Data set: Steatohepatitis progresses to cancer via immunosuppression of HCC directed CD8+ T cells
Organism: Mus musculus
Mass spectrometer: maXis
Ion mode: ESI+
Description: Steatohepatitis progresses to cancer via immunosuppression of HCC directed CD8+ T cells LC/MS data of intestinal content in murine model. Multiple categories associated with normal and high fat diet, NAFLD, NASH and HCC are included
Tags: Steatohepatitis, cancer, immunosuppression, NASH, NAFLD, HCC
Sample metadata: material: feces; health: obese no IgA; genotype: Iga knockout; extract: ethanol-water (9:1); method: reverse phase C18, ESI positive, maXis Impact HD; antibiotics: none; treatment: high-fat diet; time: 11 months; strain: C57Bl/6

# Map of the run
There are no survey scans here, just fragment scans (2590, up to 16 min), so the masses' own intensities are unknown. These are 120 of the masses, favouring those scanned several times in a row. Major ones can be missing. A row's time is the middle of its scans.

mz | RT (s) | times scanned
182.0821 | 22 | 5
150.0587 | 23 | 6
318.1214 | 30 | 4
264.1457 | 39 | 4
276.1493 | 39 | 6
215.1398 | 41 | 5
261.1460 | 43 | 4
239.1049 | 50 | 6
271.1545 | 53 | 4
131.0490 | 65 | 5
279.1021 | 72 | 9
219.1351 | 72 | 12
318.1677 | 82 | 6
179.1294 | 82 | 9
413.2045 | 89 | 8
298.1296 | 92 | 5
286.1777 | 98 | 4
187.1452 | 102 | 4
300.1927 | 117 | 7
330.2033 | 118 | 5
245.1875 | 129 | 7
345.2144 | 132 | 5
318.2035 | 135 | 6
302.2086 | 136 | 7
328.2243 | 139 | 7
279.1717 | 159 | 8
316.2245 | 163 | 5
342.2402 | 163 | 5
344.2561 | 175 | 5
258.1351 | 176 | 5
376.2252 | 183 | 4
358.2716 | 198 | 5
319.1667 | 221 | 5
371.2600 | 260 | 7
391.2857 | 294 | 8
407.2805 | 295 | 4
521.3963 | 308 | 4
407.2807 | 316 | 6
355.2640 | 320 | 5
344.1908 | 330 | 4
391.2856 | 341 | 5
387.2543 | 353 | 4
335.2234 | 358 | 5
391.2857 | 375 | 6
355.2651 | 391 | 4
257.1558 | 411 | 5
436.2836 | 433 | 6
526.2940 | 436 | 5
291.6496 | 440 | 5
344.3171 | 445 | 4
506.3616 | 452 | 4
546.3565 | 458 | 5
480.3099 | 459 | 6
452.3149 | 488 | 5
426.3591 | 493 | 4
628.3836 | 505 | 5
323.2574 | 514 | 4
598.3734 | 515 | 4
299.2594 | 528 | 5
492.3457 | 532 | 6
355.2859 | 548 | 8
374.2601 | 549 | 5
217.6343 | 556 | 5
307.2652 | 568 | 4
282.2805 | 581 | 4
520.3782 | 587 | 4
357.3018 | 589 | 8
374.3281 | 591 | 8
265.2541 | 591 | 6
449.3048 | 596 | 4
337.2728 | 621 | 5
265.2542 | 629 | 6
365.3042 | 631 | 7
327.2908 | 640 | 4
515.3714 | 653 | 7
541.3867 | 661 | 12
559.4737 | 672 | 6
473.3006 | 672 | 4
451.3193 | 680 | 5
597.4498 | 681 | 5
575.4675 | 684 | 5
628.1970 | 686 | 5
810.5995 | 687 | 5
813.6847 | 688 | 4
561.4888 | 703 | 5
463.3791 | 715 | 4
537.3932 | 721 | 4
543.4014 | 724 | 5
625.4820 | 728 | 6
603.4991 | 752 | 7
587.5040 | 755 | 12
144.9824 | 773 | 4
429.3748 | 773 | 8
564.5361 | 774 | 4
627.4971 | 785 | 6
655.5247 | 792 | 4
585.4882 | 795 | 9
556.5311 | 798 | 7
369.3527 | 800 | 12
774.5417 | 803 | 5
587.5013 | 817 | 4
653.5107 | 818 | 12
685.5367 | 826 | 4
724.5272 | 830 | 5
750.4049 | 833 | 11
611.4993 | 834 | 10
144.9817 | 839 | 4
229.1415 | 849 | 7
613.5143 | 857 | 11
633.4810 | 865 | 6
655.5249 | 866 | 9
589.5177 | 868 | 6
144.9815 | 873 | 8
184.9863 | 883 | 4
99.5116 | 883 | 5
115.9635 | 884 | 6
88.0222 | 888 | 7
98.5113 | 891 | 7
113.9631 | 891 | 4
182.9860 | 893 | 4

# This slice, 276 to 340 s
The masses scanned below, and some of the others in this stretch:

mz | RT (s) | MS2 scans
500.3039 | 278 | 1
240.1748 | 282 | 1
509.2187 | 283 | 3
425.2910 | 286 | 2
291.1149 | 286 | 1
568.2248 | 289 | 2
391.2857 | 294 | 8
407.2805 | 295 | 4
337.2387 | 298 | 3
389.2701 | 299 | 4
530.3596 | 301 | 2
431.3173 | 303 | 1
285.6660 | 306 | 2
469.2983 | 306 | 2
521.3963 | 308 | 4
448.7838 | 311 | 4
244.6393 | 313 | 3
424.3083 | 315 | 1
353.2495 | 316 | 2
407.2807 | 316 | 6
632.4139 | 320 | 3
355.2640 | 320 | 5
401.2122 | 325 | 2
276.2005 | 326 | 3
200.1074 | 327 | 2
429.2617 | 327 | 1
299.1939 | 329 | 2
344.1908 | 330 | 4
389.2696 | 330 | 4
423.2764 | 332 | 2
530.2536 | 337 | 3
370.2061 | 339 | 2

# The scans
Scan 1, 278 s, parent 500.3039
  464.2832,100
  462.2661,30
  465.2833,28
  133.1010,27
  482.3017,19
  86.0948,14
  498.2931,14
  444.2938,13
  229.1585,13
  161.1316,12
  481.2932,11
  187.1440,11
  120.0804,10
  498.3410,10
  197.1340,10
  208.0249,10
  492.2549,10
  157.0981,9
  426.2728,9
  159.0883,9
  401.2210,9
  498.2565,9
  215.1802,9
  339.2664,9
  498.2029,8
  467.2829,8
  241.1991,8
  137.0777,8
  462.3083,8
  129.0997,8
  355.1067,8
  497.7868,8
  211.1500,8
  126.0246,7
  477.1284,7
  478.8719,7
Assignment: Ion formula probably C26H46NO6S+. Confidence 0.89. Likely class: Steroids and steroid derivatives.
Candidates for C26H45NO6S [M+H]+, with the chance of each: Taurodeoxycholic acid, CC(CCC(=O)NCCS(=O)(=O)O)C1CCC2C3CCC4CC(O)CCC4(C)C3CC(O)C12C 0.10; Taurochenodeoxycholic acid, CC(CCC(=O)NCCS(=O)(=O)O)C1CCC2C3C(O)CC4CC(O)CCC4(C)C3CCC12C 0.05; CC(CCC(=O)NCCS(=O)(=O)O)C1CCC2C1C(C)CC1C2C(O)CC2CC(O)CCC21C 0.04; CC(CCC(=O)NCCS(=O)(=O)O)C1CCC2C3C(O)CC4C(O)CCCC4(C)C3CCC12C 0.04; not listed 0.77
Fragment ions: 120.0804 = C8H10N+; 133.1010 = C10H13+; 161.1316 = C12H17+; 197.1340 = C15H17+; 208.0249 = C9H6NO5+; 211.1500 = C13H23S+; 215.1802 = C16H23+; 229.1585 = C16H21O+; 241.1991 = C15H29S+; 339.2664 = C24H35O+; 464.2832 = C26H42NO4S+ (2 H2O lost)

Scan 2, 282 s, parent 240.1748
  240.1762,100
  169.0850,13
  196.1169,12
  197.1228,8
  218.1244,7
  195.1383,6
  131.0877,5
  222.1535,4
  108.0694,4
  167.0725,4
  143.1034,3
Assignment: Ion formula probably C17H22N+. A better scan would help confirm this.

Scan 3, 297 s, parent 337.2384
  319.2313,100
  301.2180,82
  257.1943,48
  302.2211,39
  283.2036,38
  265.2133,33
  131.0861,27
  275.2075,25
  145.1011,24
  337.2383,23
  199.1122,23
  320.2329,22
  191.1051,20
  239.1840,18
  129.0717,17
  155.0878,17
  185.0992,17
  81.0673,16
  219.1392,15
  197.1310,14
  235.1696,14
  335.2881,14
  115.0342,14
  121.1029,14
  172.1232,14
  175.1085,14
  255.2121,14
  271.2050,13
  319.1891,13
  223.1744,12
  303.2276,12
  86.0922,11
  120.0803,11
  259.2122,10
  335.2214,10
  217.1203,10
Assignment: Neutral losses: 2 H2O to 301.2180. Fragments with one fitting formula: 145.1011 C11H13+, 131.0861 C10H11+.

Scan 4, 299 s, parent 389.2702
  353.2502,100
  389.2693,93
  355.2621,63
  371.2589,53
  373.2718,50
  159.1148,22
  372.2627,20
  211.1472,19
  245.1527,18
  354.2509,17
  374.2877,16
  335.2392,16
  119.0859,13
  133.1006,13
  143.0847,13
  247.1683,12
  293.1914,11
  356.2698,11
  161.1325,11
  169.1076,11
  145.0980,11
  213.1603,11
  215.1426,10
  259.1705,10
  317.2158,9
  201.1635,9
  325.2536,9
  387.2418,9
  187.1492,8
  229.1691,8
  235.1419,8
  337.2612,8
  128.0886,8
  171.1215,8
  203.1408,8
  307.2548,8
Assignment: Ion formula C24H37O4+; adduct and structure open. Confidence 1.00. Likely class: Steroids and steroid derivatives.
Fragment ions: 119.0859 = C9H11+; 133.1006 = C10H13+; 143.0847 = C11H11+; 161.1325 = C12H17+; 187.1492 = C14H19+; 201.1635 = C15H21+ (C9H16O4 lost); 211.1472 = C16H19+ (C8H18O4 lost); 215.1426 = C15H19O+ (C9H18O3 lost); 245.1527 = C16H21O2+ (C8H16O2 lost); 247.1683 = C16H23O2+ (C8H14O2 lost); 259.1705 = C17H23O2+ (C7H14O2 lost); 293.1914 = C21H25O+; 325.2536 = C23H33O+ (CH2O2 + H2O lost); 335.2392 = C24H31O+ (3 H2O lost); 353.2502 = C24H33O2+ (2 H2O lost); 371.2589 = C24H35O3+ (H2O lost); 389.2693 = C24H37O4+ (precursor)

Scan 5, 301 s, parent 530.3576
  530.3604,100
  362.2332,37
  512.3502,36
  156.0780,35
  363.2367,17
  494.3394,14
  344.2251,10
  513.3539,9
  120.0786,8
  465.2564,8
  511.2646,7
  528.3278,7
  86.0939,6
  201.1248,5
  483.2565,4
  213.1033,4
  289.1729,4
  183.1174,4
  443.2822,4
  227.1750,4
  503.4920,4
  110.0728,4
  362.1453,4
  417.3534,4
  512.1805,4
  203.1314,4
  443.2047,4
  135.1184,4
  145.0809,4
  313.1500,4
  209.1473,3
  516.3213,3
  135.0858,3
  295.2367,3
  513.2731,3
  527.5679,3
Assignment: Ion formula probably C30H48N3O5+. Confidence 0.51.
Fragment ions: 183.1174 = C14H15+; 201.1248 = C9H17N2O3+; 213.1033 = C13H13N2O+; 227.1750 = C12H23N2O2+; 295.2367 = C17H31N2O2+; 362.2332 = C21H32NO4+ (C9H16N2O lost); 494.3394 = C30H44N3O3+ (2 H2O lost); 512.3502 = C30H46N3O4+ (H2O lost); 530.3604 = C30H48N3O5+ (precursor)

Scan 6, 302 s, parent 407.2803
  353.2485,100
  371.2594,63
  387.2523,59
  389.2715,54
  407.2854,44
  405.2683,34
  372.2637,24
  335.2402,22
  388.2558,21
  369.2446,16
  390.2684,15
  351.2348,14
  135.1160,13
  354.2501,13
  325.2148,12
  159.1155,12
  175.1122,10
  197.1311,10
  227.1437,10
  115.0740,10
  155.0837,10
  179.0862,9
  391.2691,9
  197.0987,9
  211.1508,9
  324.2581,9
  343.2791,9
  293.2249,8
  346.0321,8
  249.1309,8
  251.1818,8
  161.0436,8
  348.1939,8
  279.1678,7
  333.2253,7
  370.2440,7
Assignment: Ion formula C24H39O5+; adduct and structure open. Confidence 1.00. Likely class: Steroids and steroid derivatives.
Fragment ions: 135.1160 = C10H15+; 161.0436 = C6H9O5+; 175.1122 = C12H15O+; 179.0862 = C14H11+; 197.1311 = C15H17+; 293.2249 = C22H29+; 325.2148 = C22H29O2+; 353.2485 = C24H33O2+ (3 H2O lost); 371.2594 = C24H35O3+ (2 H2O lost); 389.2715 = C24H37O4+ (H2O lost)

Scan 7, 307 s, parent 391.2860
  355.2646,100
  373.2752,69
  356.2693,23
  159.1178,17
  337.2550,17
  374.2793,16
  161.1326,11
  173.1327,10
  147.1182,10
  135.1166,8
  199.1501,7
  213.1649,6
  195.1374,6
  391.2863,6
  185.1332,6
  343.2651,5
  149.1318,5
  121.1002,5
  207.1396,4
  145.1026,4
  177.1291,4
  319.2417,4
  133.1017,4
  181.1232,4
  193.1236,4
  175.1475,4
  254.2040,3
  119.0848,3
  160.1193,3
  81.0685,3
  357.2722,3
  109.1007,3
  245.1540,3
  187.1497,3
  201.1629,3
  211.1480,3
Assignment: Ion formula C24H39O4+; adduct and structure open. Confidence 1.00. Likely class: Steroids and steroid derivatives.
Fragment ions: 121.1002 = C9H13+; 135.1166 = C10H15+; 149.1318 = C11H17+; 159.1178 = C12H15+; 161.1326 = C12H17+; 173.1327 = C13H17+; 185.1332 = C14H17+; 195.1374 = C12H19O2+ (C12H20O2 lost); 207.1396 = C13H19O2+ (C11H20O2 lost); 213.1649 = C16H21+ (C8H18O4 lost); 319.2417 = C24H31+; 337.2550 = C24H33O+ (3 H2O lost); 343.2651 = C23H35O2+ (CH4O2 lost); 355.2646 = C24H35O2+ (2 H2O lost); 373.2752 = C24H37O3+ (H2O lost); 391.2863 = C24H39O4+ (precursor)

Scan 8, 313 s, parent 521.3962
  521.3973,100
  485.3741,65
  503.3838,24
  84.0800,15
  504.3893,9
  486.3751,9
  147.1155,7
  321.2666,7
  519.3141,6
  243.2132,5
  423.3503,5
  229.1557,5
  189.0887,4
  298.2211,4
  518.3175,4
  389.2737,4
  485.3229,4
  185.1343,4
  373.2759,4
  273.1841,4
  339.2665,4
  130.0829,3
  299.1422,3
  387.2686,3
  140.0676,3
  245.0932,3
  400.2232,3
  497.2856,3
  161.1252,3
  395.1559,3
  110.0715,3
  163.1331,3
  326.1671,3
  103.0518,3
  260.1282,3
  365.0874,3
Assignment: C30H53N2O5+; most likely C30H52N2O5 as [M+H]+. No structure assigned. Confidence 0.97. Likely class: Steroids and steroid derivatives.
Candidates for C30H52N2O5 [M+H]+, with the chance of each: Lys-DCA, CC(CCC(=O)NC(CCCCN)C(=O)O)C1CCC2C3CCC4CC(O)CCC4(C)C3CC(O)C12C 0.10; CC(CCC(=O)NC(CCCCN)C(=O)O)C1CCC2C3C(O)CC4CCCCC4(C)C3CC(O)C12C (in silico) 0.05; Lys-CDCA, CC(CCC(=O)NC(CCCCN)C(=O)O)C1CCC2C3C(O)CC4CC(O)CCC4(C)C3CCC12C 0.05; not listed 0.80
Fragment ions: 84.0800 = C5H10N+; 163.1331 = C8H19O3+; 229.1557 = C11H21N2O3+; 245.0932 = C13H13N2O3+; 260.1282 = C15H18NO3+; 273.1841 = C18H25O2+; 339.2665 = C19H35N2O3+ (C11H18O2 lost); 373.2759 = C24H37O3+ (C6H16N2O2 lost); 485.3741 = C30H49N2O3+ (2 H2O lost); 503.3838 = C30H51N2O4+ (H2O lost); 521.3973 = C30H53N2O5+ (precursor)

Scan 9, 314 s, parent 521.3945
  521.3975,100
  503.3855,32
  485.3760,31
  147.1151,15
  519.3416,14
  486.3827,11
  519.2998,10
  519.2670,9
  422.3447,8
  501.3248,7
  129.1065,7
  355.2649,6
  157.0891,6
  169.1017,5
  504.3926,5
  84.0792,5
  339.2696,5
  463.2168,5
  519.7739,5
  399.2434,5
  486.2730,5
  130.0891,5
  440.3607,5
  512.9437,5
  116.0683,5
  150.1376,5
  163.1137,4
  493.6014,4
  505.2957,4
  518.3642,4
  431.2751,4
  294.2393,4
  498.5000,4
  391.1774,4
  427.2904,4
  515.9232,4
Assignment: C30H53N2O5+; most likely C30H52N2O5 as [M+H]+. No structure assigned.

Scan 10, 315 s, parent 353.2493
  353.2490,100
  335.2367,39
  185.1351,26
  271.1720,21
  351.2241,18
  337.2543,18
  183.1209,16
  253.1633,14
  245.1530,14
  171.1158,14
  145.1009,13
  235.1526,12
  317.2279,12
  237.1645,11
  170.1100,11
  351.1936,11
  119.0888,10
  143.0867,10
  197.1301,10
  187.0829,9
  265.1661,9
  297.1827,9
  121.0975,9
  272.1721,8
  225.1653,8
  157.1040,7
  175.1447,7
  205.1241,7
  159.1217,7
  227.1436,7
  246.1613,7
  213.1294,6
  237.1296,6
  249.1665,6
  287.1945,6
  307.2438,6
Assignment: Ion formula C24H33O2+; adduct and structure open. Possibly formed in the source.

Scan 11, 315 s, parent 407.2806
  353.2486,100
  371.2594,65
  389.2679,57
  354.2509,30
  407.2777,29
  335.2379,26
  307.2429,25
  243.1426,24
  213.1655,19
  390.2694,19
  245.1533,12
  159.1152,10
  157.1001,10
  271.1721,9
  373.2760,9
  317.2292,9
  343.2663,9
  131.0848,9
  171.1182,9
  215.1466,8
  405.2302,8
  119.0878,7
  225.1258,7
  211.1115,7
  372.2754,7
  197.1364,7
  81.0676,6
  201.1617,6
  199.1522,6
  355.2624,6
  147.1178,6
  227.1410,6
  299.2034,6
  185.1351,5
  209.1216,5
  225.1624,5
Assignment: [M+H]+ of C24H38O5. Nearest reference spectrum 3-alpha-7-beta-12-keto, CC(CCC(=O)O)C1CCC2C3C(O)CC4CC(O)CCC4(C)C3CC(=O)C12C; the fit is partial, so an isomer is as likely.
Fragment ions: 131.0848 = C10H11+; 147.1178 = C11H15+; 157.1001 = C12H13+; 171.1182 = C13H15+; 213.1655 = C16H21+ (C8H18O5 lost); 245.1533 = C16H21O2+ (C8H18O3 lost); 307.2429 = C23H31+; 335.2379 = C24H31O+; 353.2486 = C24H33O2+ (3 H2O lost); 371.2594 = C24H35O3+ (2 H2O lost); 389.2679 = C24H37O4+ (H2O lost); 407.2777 = C24H39O5+ (precursor)

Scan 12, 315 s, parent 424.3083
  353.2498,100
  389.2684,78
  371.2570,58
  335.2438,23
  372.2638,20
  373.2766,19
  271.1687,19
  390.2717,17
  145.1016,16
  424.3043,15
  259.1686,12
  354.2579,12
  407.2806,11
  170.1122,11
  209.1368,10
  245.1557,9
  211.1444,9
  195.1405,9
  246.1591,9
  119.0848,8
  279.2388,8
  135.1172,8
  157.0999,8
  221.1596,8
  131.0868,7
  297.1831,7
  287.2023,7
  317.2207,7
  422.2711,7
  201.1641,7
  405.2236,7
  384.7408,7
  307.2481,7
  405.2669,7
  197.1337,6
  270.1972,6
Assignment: Appears at about the same time as scan 11, and the two masses fit one molecule, C24H38O5, as [M+H]+ there and [M+NH4]+ here. That would make the ion C24H42NO5+.
Fragment ions: 119.0848 = C9H11+; 131.0868 = C10H11+; 135.1172 = C10H15+; 145.1016 = C11H13+; 197.1337 = C15H17+; 201.1641 = C15H21+; 209.1368 = C9H21O5+; 307.2481 = C16H35O5+ (C8H7N lost); 353.2498 = C24H33O2+; 371.2570 = C24H35O3+ (2 H2O + NH3 lost); 389.2684 = C24H37O4+ (H2O + NH3 lost); 407.2806 = C24H39O5+ (NH3 lost); 424.3043 = C24H42NO5+ (precursor)

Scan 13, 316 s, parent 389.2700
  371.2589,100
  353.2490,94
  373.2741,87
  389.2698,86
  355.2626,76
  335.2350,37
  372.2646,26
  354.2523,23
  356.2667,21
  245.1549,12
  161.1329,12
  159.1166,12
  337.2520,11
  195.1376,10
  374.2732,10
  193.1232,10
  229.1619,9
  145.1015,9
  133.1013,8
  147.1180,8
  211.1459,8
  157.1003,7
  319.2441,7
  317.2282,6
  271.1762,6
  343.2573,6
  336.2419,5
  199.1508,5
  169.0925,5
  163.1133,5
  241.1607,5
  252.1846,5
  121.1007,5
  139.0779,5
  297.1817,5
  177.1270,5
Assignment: Ion formula C24H37O4+; adduct and structure open. Confidence 1.00. Likely class: Steroids and steroid derivatives.
Fragment ions: 121.1007 = C9H13+; 133.1013 = C10H13+; 145.1015 = C11H13+; 147.1180 = C11H15+; 157.1003 = C12H13+; 159.1166 = C12H15+; 161.1329 = C12H17+; 177.1270 = C12H17O+; 193.1232 = C12H17O2+ (C12H20O2 lost); 195.1376 = C12H19O2+ (C12H18O2 lost); 241.1607 = C17H21O+ (C7H16O3 lost); 245.1549 = C16H21O2+ (C8H16O2 lost); 317.2282 = C24H29+; 335.2350 = C24H31O+ (3 H2O lost); 353.2490 = C24H33O2+ (2 H2O lost); 371.2589 = C24H35O3+ (H2O lost); 389.2698 = C24H37O4+ (precursor)

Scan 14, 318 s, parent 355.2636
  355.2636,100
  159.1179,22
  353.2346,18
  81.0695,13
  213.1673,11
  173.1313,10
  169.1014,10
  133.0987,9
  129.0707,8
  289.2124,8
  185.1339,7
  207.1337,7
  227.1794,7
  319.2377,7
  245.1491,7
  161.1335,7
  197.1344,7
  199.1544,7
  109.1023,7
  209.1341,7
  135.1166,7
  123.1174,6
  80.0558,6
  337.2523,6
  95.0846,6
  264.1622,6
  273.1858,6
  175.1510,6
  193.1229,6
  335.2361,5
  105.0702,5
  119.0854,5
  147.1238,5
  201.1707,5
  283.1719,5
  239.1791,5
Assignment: Ion formula C24H35O2+; adduct and structure open. Confidence 0.95.
Fragment ions: 81.0695 = C6H9+; 95.0846 = C7H11+; 105.0702 = C8H9+; 109.1023 = C8H13+; 119.0854 = C9H11+; 123.1174 = C9H15+; 129.0707 = C10H9+; 135.1166 = C10H15+; 159.1179 = C12H15+ (C12H20O2 lost); 161.1335 = C12H17+ (C12H18O2 lost); 169.1014 = C13H13+ (C11H22O2 lost); 173.1313 = C13H17+ (C11H18O2 lost); 185.1339 = C14H17+ (C10H18O2 lost); 193.1229 = C12H17O2+ (C12H18 lost); 209.1341 = C16H17+ (C8H18O2 lost); 227.1794 = C17H23+ (C7H12O2 lost); 239.1791 = C18H23+ (C6H12O2 lost); 273.1858 = C18H25O2+ (C6H10 lost); 337.2523 = C24H33O+ (H2O lost); 355.2636 = C24H35O2+ (precursor)

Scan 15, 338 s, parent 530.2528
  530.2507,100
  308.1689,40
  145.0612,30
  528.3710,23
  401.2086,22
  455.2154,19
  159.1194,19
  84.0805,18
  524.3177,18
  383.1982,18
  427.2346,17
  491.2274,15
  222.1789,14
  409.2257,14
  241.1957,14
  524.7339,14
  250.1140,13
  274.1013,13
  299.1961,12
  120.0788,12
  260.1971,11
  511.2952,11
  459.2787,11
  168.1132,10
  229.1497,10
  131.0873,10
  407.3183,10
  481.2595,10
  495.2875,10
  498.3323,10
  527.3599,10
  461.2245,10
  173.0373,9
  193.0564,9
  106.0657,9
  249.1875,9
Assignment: Neutral losses: C5H7NO3 to 401.2086. Fragments with one fitting formula: 106.0657 C7H8N+, 84.0805 C5H10N+.

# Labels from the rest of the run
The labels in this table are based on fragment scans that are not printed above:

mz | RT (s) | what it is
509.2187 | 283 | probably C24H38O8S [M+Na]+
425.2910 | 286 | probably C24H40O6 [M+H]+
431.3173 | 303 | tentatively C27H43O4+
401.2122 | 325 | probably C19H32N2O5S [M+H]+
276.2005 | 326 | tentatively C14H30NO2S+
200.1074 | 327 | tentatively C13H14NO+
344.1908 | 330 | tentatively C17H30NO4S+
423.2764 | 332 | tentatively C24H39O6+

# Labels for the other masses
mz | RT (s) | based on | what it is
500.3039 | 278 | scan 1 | tentatively C26H46NO6S+
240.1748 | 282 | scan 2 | tentatively C17H22N+
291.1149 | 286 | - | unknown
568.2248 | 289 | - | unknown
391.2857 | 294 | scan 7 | C24H39O4+
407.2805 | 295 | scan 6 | C24H39O5+
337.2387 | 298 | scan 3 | unknown
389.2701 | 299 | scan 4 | C24H37O4+
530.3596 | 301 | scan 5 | tentatively C30H48N3O5+
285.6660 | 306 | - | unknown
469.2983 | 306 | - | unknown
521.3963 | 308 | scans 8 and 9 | probably C30H52N2O5 [M+H]+
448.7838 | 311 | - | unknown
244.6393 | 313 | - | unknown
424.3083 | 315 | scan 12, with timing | probably [M+NH4]+ of the molecule that gives 407.2807 (tentatively 3-alpha-7-beta-12-keto or an isomer)
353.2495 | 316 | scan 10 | probably C24H33O2+
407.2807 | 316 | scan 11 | tentatively 3-alpha-7-beta-12-keto or an isomer, C24H38O5 [M+H]+
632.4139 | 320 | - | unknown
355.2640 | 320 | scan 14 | C24H35O2+
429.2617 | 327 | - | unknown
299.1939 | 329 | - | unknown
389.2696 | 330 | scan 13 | C24H37O4+
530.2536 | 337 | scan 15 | unknown
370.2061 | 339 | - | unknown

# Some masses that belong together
- At 316 s, 2 masses probably come from one molecule, tentatively 3-alpha-7-beta-12-keto or an isomer (C24H38O5): 407.2807 [M+H]+ and 424.3083 [M+NH4]+.